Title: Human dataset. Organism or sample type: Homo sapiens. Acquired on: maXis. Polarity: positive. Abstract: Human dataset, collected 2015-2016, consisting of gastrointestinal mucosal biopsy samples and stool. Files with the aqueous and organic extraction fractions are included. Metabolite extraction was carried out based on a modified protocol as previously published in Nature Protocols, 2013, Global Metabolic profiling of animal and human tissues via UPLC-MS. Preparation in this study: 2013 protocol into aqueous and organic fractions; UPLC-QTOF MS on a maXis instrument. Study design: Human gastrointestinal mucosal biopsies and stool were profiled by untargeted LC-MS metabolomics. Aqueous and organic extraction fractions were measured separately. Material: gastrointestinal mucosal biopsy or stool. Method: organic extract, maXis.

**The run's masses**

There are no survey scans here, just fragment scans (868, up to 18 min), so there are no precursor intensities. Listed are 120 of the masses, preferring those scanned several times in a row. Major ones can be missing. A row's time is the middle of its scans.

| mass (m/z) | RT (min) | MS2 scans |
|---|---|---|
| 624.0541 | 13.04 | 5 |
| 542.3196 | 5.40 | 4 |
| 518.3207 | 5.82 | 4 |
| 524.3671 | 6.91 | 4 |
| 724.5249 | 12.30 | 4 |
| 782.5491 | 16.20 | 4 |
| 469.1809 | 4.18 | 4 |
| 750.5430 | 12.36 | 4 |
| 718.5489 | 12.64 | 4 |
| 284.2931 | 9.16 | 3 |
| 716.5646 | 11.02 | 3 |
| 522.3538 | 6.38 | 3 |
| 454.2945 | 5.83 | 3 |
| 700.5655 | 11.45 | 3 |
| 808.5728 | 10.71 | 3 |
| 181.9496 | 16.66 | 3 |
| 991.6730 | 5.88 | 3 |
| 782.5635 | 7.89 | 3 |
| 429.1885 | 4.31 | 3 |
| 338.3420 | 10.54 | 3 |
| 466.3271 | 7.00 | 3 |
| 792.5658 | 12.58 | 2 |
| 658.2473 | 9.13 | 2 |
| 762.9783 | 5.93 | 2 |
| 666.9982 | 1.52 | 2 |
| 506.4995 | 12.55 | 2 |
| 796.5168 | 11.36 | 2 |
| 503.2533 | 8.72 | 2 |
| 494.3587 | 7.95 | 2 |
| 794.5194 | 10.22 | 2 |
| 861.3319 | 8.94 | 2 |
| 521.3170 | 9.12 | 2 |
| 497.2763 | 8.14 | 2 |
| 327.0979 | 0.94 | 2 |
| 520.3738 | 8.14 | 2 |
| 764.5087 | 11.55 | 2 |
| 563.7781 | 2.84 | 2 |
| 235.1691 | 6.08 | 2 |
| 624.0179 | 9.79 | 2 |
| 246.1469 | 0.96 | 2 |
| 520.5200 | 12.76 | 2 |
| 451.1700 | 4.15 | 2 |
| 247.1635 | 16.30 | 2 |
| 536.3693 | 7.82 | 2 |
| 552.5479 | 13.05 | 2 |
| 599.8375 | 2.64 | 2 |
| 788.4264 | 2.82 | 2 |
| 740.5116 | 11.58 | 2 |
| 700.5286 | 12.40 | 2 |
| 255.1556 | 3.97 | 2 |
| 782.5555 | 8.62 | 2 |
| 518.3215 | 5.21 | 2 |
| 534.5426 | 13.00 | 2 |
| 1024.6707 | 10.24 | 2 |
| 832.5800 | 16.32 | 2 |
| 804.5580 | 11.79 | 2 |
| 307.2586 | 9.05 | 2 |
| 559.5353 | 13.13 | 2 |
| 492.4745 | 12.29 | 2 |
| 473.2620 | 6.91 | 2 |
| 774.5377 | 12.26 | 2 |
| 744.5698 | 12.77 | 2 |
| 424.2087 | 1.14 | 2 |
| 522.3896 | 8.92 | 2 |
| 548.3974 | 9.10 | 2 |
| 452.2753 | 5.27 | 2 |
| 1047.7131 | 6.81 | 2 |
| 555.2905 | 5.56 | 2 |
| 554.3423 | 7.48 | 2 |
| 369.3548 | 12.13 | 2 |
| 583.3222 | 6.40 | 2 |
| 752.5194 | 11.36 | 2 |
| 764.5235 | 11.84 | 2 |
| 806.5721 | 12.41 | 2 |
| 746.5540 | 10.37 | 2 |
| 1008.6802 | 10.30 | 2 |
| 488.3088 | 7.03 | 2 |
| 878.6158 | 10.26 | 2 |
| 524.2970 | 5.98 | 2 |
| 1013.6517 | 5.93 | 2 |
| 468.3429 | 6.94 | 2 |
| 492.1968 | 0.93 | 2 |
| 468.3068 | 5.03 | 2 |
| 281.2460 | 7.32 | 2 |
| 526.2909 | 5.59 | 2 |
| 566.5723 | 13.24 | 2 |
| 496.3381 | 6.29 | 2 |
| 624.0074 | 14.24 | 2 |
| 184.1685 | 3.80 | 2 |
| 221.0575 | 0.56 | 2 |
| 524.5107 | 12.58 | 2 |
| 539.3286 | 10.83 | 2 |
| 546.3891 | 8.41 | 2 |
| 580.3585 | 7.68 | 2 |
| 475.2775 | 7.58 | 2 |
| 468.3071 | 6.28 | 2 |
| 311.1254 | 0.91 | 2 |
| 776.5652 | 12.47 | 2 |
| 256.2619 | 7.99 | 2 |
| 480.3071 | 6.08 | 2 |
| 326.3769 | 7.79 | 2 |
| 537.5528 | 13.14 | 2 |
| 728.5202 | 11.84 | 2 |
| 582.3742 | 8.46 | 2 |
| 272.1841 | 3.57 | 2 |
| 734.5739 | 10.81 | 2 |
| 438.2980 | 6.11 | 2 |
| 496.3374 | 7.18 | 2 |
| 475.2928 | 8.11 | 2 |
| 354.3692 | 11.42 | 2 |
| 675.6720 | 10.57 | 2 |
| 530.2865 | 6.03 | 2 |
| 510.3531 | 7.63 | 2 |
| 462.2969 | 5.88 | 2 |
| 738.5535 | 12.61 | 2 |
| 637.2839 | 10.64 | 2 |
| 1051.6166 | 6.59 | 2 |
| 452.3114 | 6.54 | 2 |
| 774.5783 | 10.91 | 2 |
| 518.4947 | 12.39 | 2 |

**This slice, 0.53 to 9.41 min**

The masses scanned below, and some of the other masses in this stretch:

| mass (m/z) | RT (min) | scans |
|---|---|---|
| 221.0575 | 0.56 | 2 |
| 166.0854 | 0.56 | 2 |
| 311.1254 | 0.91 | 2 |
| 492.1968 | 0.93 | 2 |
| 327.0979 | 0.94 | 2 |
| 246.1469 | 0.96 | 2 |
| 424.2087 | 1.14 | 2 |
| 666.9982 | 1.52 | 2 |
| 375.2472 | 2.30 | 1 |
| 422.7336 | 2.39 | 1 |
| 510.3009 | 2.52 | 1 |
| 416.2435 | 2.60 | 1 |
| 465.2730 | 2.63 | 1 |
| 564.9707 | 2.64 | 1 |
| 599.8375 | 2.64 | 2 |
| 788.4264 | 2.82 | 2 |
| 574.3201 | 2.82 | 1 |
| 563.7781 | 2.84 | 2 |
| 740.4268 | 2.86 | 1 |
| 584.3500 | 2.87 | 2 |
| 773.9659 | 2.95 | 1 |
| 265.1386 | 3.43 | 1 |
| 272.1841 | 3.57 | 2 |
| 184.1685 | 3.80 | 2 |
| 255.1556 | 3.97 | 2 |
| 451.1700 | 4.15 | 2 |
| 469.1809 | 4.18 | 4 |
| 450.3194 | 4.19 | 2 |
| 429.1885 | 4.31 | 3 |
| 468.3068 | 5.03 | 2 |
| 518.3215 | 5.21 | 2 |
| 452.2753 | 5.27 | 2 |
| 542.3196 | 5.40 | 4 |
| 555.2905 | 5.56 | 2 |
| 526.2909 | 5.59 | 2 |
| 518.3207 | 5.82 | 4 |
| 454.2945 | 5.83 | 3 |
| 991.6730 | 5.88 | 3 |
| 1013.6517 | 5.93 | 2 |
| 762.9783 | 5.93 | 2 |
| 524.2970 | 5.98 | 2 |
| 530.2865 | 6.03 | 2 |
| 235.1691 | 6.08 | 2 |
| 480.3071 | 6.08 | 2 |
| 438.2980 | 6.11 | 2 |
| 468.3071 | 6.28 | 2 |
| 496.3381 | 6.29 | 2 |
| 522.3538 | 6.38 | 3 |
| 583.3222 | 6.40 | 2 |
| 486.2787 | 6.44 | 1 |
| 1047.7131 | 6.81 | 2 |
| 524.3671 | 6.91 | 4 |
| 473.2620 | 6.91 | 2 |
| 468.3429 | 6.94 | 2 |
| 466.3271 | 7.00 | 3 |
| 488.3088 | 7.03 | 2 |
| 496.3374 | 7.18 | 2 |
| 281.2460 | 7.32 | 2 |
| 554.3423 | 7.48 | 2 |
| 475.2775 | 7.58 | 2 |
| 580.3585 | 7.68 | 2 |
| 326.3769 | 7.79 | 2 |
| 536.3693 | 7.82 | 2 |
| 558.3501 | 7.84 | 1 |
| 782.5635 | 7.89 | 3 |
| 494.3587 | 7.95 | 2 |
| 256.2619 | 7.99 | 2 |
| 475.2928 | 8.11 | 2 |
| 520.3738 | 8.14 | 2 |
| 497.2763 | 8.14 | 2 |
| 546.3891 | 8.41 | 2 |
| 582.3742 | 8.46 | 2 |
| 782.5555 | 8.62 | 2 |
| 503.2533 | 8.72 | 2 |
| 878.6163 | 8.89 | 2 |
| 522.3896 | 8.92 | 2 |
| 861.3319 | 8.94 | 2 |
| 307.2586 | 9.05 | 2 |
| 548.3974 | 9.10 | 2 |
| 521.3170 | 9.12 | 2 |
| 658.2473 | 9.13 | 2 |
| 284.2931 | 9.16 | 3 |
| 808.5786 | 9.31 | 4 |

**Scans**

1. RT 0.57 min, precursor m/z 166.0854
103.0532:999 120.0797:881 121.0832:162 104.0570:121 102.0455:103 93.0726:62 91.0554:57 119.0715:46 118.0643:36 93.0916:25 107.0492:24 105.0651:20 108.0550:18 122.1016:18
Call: [M+H]+ of C9H11NO2: Phenylalanine, NC(Cc1ccccc1)C(=O)O. (p = 0.91). Likely class: Carboxylic acids and derivatives.
Peaks:
  102.0455: C8H6+•
  103.0532: C8H7+ loss of CH5NO2
  120.0797: C8H10N+ phenylalanine immonium
Chance of each structure for C9H11NO2 [M+H]+:
  Phenylalanine, NC(Cc1ccccc1)C(=O)O 0.91
  other 0.09

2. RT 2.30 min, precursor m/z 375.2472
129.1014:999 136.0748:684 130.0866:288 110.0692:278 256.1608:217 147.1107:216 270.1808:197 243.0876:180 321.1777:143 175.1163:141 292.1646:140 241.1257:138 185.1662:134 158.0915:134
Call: By mass alone: 130.0866 C6H12NO2+. No confident formula. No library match.

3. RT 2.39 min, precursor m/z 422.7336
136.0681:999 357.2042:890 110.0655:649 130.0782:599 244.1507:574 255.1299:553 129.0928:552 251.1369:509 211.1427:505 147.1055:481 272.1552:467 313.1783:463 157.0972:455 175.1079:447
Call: No confident formula. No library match.

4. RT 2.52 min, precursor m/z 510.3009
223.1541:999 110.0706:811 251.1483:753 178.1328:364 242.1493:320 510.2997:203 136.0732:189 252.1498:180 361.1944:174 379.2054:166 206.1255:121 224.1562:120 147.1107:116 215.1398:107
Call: C23H40N7O6+; most likely C23H39N7O6 as [M+H]+. No structure assigned. (p = 0.84).
Peaks:
  110.0706: C5H8N3+
  178.1328: C10H16N3+
  215.1398: C13H17N3+•
  242.1493: C11H20N3O3+
  379.2054: C17H27N6O4+ loss of C6H13NO2
  510.2997: C23H40N7O6+ (precursor)

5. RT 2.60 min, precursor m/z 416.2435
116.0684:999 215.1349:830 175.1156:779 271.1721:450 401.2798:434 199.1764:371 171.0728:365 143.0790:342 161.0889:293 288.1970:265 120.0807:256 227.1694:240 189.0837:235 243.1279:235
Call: By mass alone: 120.0807 C8H10N+. Often a marker: 120.0807 (phenylalanine immonium); isomers are possible. No confident formula. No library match.

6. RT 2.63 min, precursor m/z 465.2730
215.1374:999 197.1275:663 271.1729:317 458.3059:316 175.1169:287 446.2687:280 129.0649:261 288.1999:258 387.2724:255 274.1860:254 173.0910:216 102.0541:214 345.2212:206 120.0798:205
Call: By mass alone: 129.0649 C5H9N2O2+, 120.0798 C8H10N+, 102.0541 C4H8NO2+. Often a marker: 120.0798 (phenylalanine immonium); isomers are possible. No confident formula. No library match.

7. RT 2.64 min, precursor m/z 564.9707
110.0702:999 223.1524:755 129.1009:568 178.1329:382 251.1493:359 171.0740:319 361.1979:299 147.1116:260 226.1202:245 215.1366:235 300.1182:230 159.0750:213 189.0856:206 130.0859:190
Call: By mass alone: 147.1116 C6H15N2O2+. No confident formula. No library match.

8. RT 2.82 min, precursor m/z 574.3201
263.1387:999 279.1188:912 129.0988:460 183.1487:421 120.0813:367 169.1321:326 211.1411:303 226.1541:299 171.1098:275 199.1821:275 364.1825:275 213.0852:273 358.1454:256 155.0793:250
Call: By mass alone: 120.0813 C8H10N+. Often a marker: 120.0813 (phenylalanine immonium); isomers are possible. No confident formula. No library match.

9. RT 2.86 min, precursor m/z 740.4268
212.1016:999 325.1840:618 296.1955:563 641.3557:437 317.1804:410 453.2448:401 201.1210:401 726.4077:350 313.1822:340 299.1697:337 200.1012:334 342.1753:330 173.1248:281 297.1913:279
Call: No confident formula. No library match.

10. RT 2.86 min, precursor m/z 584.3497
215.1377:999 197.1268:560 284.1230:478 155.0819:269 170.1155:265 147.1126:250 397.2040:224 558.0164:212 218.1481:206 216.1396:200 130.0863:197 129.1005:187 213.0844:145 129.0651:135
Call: By mass alone: 130.0863 C6H12NO2+. No confident formula. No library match.

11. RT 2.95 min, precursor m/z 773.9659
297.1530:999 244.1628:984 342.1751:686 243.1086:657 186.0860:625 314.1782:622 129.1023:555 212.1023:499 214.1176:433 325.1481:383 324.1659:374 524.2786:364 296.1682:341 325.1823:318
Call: By mass alone: 129.1023 C6H13N2O+. No confident formula. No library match.

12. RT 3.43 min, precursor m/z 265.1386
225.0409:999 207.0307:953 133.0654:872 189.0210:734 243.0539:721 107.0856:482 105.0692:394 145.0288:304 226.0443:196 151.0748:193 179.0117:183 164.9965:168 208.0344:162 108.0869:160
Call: By mass alone: 107.0856 C8H11+. No confident formula. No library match.

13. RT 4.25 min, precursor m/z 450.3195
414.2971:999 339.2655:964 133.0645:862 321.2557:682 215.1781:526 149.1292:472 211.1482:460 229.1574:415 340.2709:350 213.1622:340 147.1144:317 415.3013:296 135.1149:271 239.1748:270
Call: C26H43NO5, [M+H]+: glycodeoxycholic acid or an isomer (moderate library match). CC(CCC(=O)NCC(=O)O)C1CCC2C3CCC4CC(O)CCC4(C)C3CC(O)C12C. Compound class: Lipids and lipid-like molecules / Steroids and steroid derivatives.
Peaks:
  211.1482: C16H19+
  213.1622: C16H21+
  215.1781: C16H23+
  229.1574: C16H21O+
  321.2557: C24H33+
  339.2655: C24H35O+
  414.2971: C26H40NO3+ loss of 2 H2O

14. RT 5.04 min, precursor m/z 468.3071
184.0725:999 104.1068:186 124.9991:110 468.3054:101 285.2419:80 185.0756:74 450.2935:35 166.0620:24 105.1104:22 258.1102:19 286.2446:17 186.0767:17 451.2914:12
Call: Lipid: LPC 14:0 (C22H46NO7P, [M+H]+).
Peaks:
  104.1068: C5H14NO+
  124.9991: C2H6O4P+
  285.2419: C17H33O3+ loss of C5H14NO4P
  468.3054: C22H47NO7P+ (precursor)

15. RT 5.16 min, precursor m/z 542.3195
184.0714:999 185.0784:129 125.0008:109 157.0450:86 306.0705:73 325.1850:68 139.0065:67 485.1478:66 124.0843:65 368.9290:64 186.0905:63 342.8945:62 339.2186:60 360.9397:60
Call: A weak lead: LPC 20:5, C28H48NO7P, [M+H]+. (p = 0.56).
Peaks:
  186.0905: C12H12NO+
  306.0705: C11H17NO7P+

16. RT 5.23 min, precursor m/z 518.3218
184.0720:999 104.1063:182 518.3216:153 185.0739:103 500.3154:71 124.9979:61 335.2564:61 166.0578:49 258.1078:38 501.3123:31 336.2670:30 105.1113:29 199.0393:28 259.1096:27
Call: Fragments are those of a lysophosphatidylcholine. Mass fits LPC 18:3, C26H48NO7P, as [M+H]+.
Peaks:
  104.1063: C5H14NO+
  335.2564: C21H35O3+ loss of C5H14NO4P
  518.3216: C26H49NO7P+ (precursor)

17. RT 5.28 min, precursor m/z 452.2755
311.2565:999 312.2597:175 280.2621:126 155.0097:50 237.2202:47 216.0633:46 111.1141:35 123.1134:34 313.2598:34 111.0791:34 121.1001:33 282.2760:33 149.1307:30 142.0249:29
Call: [M+H]+ of LPE 16:1, C21H42NO7P (rule-based lipid annotation).
Peaks:
  155.0097: C3H8O5P+
  237.2202: C16H29O+
  280.2621: C18H34NO+ loss of C3H9O6P
  311.2565: C19H35O3+ loss of C2H8NO4P

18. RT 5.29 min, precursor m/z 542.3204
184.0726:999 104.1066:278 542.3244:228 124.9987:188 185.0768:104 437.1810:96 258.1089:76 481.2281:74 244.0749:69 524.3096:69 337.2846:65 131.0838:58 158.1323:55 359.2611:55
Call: Fragments are those of a lysophosphatidylcholine. Mass fits LPC 20:5, C28H48NO7P, as [M+H]+.
Peaks:
  104.1066: C5H14NO+
  124.9987: C2H6O4P+
  131.0838: C10H11+
  244.0749: C17H10NO+
  258.1089: C8H21NO6P+
  337.2846: C18H42O3P+
  524.3096: C28H47NO6P+ loss of H2O
  542.3244: C28H49NO7P+ (precursor)

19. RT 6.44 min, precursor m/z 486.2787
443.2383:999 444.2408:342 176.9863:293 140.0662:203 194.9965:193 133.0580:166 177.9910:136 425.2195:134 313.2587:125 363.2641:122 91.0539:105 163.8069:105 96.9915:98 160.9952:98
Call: By mass alone: 91.0539 C7H7+. No confident formula. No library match.

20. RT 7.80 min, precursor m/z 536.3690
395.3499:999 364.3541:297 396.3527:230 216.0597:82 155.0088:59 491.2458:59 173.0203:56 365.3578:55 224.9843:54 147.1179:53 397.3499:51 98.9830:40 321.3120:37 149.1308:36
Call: LPE 22:1, C27H54NO7P, [M+H]+; lysophosphatidylethanolamine by its class-specific fragments.
Peaks:
  98.9830: H4O4P+
  155.0088: C3H8O5P+
  173.0203: C3H10O6P+
  364.3541: C24H46NO+ loss of C3H9O6P
  395.3499: C25H47O3+ loss of C2H8NO4P

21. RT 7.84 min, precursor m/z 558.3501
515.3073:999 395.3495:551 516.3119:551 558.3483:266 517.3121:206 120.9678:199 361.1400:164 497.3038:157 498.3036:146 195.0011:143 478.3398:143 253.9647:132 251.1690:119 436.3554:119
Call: Appears at about the same time as scan 20, and together they fit one molecule, C27H54NO7P, as [M+H]+ there and [M+Na]+ here. Likely the lipid LPE 22:1 (C27H54NO7P, [M+Na]+). (p = 0.84).
Peaks:
  120.9678: C2H2O4P+
  195.0011: C3H9NaO6P+
  436.3554: C23H51NO4P+ loss of C4H3NaO3
  478.3398: C26H50NNaO3P+ loss of CH4O4
  515.3073: C25H49NaO7P+ loss of C2H5N
  558.3483: C27H54NNaO7P+ (precursor)

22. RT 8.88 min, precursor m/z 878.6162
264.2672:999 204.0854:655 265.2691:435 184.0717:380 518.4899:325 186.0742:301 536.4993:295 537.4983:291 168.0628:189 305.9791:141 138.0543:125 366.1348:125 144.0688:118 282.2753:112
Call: No confident formula. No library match.

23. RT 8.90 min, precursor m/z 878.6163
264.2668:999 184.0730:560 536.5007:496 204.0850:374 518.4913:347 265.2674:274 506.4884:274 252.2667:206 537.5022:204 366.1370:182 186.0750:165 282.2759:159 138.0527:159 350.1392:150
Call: No confident formula. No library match. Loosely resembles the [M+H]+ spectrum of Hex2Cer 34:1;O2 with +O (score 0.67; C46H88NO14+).

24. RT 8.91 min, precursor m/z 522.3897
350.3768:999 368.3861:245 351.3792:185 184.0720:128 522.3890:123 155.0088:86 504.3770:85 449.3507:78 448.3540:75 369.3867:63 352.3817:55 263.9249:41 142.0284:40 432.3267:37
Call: A weak lead: LPE O-22:1, C27H56NO6P, [M+H]+. (p = 0.82).
Peaks:
  155.0088: C3H8O5P+
  350.3768: C24H48N+ loss of C3H9O6P
  368.3861: C24H50NO+ loss of C3H7O5P
  448.3540: C24H51NO4P+ loss of C3H6O2
  504.3770: C27H55NO5P+ loss of H2O
  522.3890: C27H57NO6P+ (precursor)

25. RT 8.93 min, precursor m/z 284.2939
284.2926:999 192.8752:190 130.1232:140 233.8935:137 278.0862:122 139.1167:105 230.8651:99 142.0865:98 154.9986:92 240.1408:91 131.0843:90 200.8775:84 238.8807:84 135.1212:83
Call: Ion formula probably C18H38NO+.

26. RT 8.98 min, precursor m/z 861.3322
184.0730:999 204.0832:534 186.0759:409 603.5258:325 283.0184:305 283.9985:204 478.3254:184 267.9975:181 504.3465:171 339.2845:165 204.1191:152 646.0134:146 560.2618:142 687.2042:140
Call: No confident formula. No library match.

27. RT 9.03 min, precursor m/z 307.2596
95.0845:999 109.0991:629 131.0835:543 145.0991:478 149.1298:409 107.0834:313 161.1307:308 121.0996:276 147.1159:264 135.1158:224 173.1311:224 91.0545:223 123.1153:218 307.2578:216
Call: The ion is C20H35O2+. This scan alone may not settle the call. Some main peaks are unassigned, so the spectrum may be mixed.

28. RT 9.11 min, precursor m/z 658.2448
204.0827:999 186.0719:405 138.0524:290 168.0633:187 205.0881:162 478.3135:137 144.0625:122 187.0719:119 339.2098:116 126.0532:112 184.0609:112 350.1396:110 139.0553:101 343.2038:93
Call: Formula candidates: C28H45NNaO13S+ 0.09. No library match.

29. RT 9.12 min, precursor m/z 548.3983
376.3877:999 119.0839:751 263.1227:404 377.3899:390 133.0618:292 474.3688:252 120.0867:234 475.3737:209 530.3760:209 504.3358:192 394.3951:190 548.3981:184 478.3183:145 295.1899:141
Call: No confident formula. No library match.

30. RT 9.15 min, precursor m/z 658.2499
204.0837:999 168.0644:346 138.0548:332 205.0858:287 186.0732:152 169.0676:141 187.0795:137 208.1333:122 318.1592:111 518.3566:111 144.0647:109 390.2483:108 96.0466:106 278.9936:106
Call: The ion is C26H44NO18+.

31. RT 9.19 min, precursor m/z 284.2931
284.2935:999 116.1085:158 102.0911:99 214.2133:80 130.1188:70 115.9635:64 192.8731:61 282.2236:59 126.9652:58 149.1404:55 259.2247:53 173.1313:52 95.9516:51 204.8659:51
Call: Ion formula probably C18H38NO+.

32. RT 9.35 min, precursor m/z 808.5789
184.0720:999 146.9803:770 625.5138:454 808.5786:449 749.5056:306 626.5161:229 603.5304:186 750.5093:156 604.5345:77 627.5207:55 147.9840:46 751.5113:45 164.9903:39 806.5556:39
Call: Likely the lipid PC 38:5 (C46H82NO8P, [M+H]+). This scan alone may not settle the call. (p = 0.84).
Peaks:
  603.5304: C39H71O4+
  749.5056: C43H74O8P+ loss of C3H9N
  808.5786: C46H83NO8P+ (precursor)

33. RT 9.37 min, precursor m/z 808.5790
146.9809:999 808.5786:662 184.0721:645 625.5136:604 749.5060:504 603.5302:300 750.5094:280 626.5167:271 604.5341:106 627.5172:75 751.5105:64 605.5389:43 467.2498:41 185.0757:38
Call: Ion formula probably C46H83NO8P+. This scan alone may not settle the call. (p = 0.90).
Peaks:
  603.5302: C39H71O4+
  749.5060: C43H74O8P+ loss of C3H9N
  808.5786: C46H83NO8P+ (precursor)

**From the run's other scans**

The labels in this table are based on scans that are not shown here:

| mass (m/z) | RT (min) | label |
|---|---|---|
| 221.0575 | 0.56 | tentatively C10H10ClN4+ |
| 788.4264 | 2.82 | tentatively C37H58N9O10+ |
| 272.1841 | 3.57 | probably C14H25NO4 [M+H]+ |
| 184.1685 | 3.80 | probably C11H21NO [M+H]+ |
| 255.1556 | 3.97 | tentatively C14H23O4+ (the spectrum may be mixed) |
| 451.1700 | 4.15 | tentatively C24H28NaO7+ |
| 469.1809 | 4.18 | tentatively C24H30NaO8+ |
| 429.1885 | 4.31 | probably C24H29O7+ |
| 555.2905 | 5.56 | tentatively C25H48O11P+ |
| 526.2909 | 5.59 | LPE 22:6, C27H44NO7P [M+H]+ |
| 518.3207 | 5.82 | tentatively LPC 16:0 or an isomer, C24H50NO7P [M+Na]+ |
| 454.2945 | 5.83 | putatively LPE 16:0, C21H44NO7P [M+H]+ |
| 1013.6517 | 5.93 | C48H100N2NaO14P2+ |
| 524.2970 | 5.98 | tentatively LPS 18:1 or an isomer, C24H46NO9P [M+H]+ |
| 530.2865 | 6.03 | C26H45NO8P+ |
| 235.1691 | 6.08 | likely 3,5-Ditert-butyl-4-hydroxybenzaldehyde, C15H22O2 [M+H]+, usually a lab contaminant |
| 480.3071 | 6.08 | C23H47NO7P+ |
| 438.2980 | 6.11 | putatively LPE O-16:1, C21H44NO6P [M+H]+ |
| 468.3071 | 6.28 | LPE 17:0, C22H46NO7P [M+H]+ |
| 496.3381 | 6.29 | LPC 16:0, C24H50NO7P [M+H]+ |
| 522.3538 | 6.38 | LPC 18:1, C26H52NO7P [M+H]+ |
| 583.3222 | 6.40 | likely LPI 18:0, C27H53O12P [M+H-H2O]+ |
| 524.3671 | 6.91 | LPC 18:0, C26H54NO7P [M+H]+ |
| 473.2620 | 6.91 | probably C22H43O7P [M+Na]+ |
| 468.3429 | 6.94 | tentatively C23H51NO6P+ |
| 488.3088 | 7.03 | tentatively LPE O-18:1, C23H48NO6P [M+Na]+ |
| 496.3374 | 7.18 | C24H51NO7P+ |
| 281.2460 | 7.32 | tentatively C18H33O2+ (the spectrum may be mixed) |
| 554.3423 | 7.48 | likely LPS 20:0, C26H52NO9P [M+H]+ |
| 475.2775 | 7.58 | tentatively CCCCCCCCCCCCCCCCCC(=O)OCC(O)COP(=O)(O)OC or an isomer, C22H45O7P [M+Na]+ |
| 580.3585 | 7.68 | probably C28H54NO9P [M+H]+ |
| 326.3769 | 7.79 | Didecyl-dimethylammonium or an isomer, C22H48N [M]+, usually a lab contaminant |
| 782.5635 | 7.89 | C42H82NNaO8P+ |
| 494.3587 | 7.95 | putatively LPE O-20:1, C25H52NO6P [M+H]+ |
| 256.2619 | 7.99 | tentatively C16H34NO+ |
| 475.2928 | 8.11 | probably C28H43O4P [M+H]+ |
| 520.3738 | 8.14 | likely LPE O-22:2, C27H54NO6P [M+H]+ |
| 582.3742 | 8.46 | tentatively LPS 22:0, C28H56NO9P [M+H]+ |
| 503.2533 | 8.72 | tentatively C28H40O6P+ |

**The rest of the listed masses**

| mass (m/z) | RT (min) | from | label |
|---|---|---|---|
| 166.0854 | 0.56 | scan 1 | Phenylalanine, C9H11NO2 [M+H]+ |
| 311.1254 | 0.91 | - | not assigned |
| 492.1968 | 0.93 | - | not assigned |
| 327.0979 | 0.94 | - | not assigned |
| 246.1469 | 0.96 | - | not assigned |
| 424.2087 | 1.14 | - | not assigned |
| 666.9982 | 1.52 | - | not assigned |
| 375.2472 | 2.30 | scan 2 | not assigned |
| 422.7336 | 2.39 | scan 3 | not assigned |
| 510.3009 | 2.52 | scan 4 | probably C23H39N7O6 [M+H]+ |
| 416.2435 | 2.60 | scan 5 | not assigned |
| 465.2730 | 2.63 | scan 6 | not assigned |
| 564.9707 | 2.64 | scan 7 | not assigned |
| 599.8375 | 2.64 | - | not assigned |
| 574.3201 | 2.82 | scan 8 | not assigned |
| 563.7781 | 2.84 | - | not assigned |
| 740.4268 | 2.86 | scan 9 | not assigned |
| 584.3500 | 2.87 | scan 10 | not assigned |
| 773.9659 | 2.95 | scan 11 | not assigned |
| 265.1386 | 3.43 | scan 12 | not assigned |
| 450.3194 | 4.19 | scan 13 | tentatively glycodeoxycholic acid or an isomer, C26H43NO5 [M+H]+ |
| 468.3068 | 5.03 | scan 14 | LPC 14:0, C22H46NO7P [M+H]+ |
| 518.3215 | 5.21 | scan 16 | LPC 18:3, C26H48NO7P [M+H]+ |
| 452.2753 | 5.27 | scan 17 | LPE 16:1, C21H42NO7P [M+H]+ |
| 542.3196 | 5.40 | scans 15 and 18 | LPC 20:5, C28H48NO7P [M+H]+ |
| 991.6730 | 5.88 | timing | probably [2M+H]+ of the molecule that gives 518.3207 (tentatively LPC 16:0 or an isomer) |
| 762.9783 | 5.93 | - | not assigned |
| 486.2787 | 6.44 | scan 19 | not assigned |
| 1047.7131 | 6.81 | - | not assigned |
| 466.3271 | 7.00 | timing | probably [M+H]+ of the molecule that gives 488.3088 (tentatively LPE O-18:1) |
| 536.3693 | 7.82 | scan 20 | LPE 22:1, C27H54NO7P [M+H]+ |
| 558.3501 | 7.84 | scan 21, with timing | probably [M+Na]+ of the molecule that gives 536.3693 (LPE 22:1) |
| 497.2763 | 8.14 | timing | probably [M+Na]+ of the molecule that gives 475.2928 (C28H43O4P) |
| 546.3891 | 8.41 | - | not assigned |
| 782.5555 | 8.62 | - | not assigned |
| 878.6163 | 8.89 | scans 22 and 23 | not assigned |
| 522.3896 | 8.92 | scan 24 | tentatively LPE O-22:1, C27H56NO6P [M+H]+ |
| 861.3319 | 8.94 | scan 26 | not assigned |
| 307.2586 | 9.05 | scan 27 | probably C20H35O2+ (the spectrum may be mixed) |
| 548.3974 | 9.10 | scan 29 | not assigned |
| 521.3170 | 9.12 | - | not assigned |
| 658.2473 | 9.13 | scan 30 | probably C26H44NO18+ |
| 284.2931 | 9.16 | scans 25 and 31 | tentatively C18H38NO+ |
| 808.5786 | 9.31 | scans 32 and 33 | likely PC 38:5, C46H82NO8P [M+H]+ |

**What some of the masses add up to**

- At 5.82 min, 2 masses probably come from one molecule, tentatively LPC 16:0 or an isomer (C24H50NO7P): 518.3207 [M+Na]+ and 991.6730 [2M+H]+.
- At 7.03 min, 2 masses probably come from one molecule, tentatively LPE O-18:1 (C23H48NO6P): 488.3088 [M+Na]+ and 466.3271 [M+H]+.
- At 7.82 min, 2 masses probably come from one molecule, LPE 22:1 (C27H54NO7P): 536.3693 [M+H]+ and 558.3501 [M+Na]+.
- At 8.11 min, 2 masses probably come from one molecule, C28H43O4P: 475.2928 [M+H]+ and 497.2763 [M+Na]+.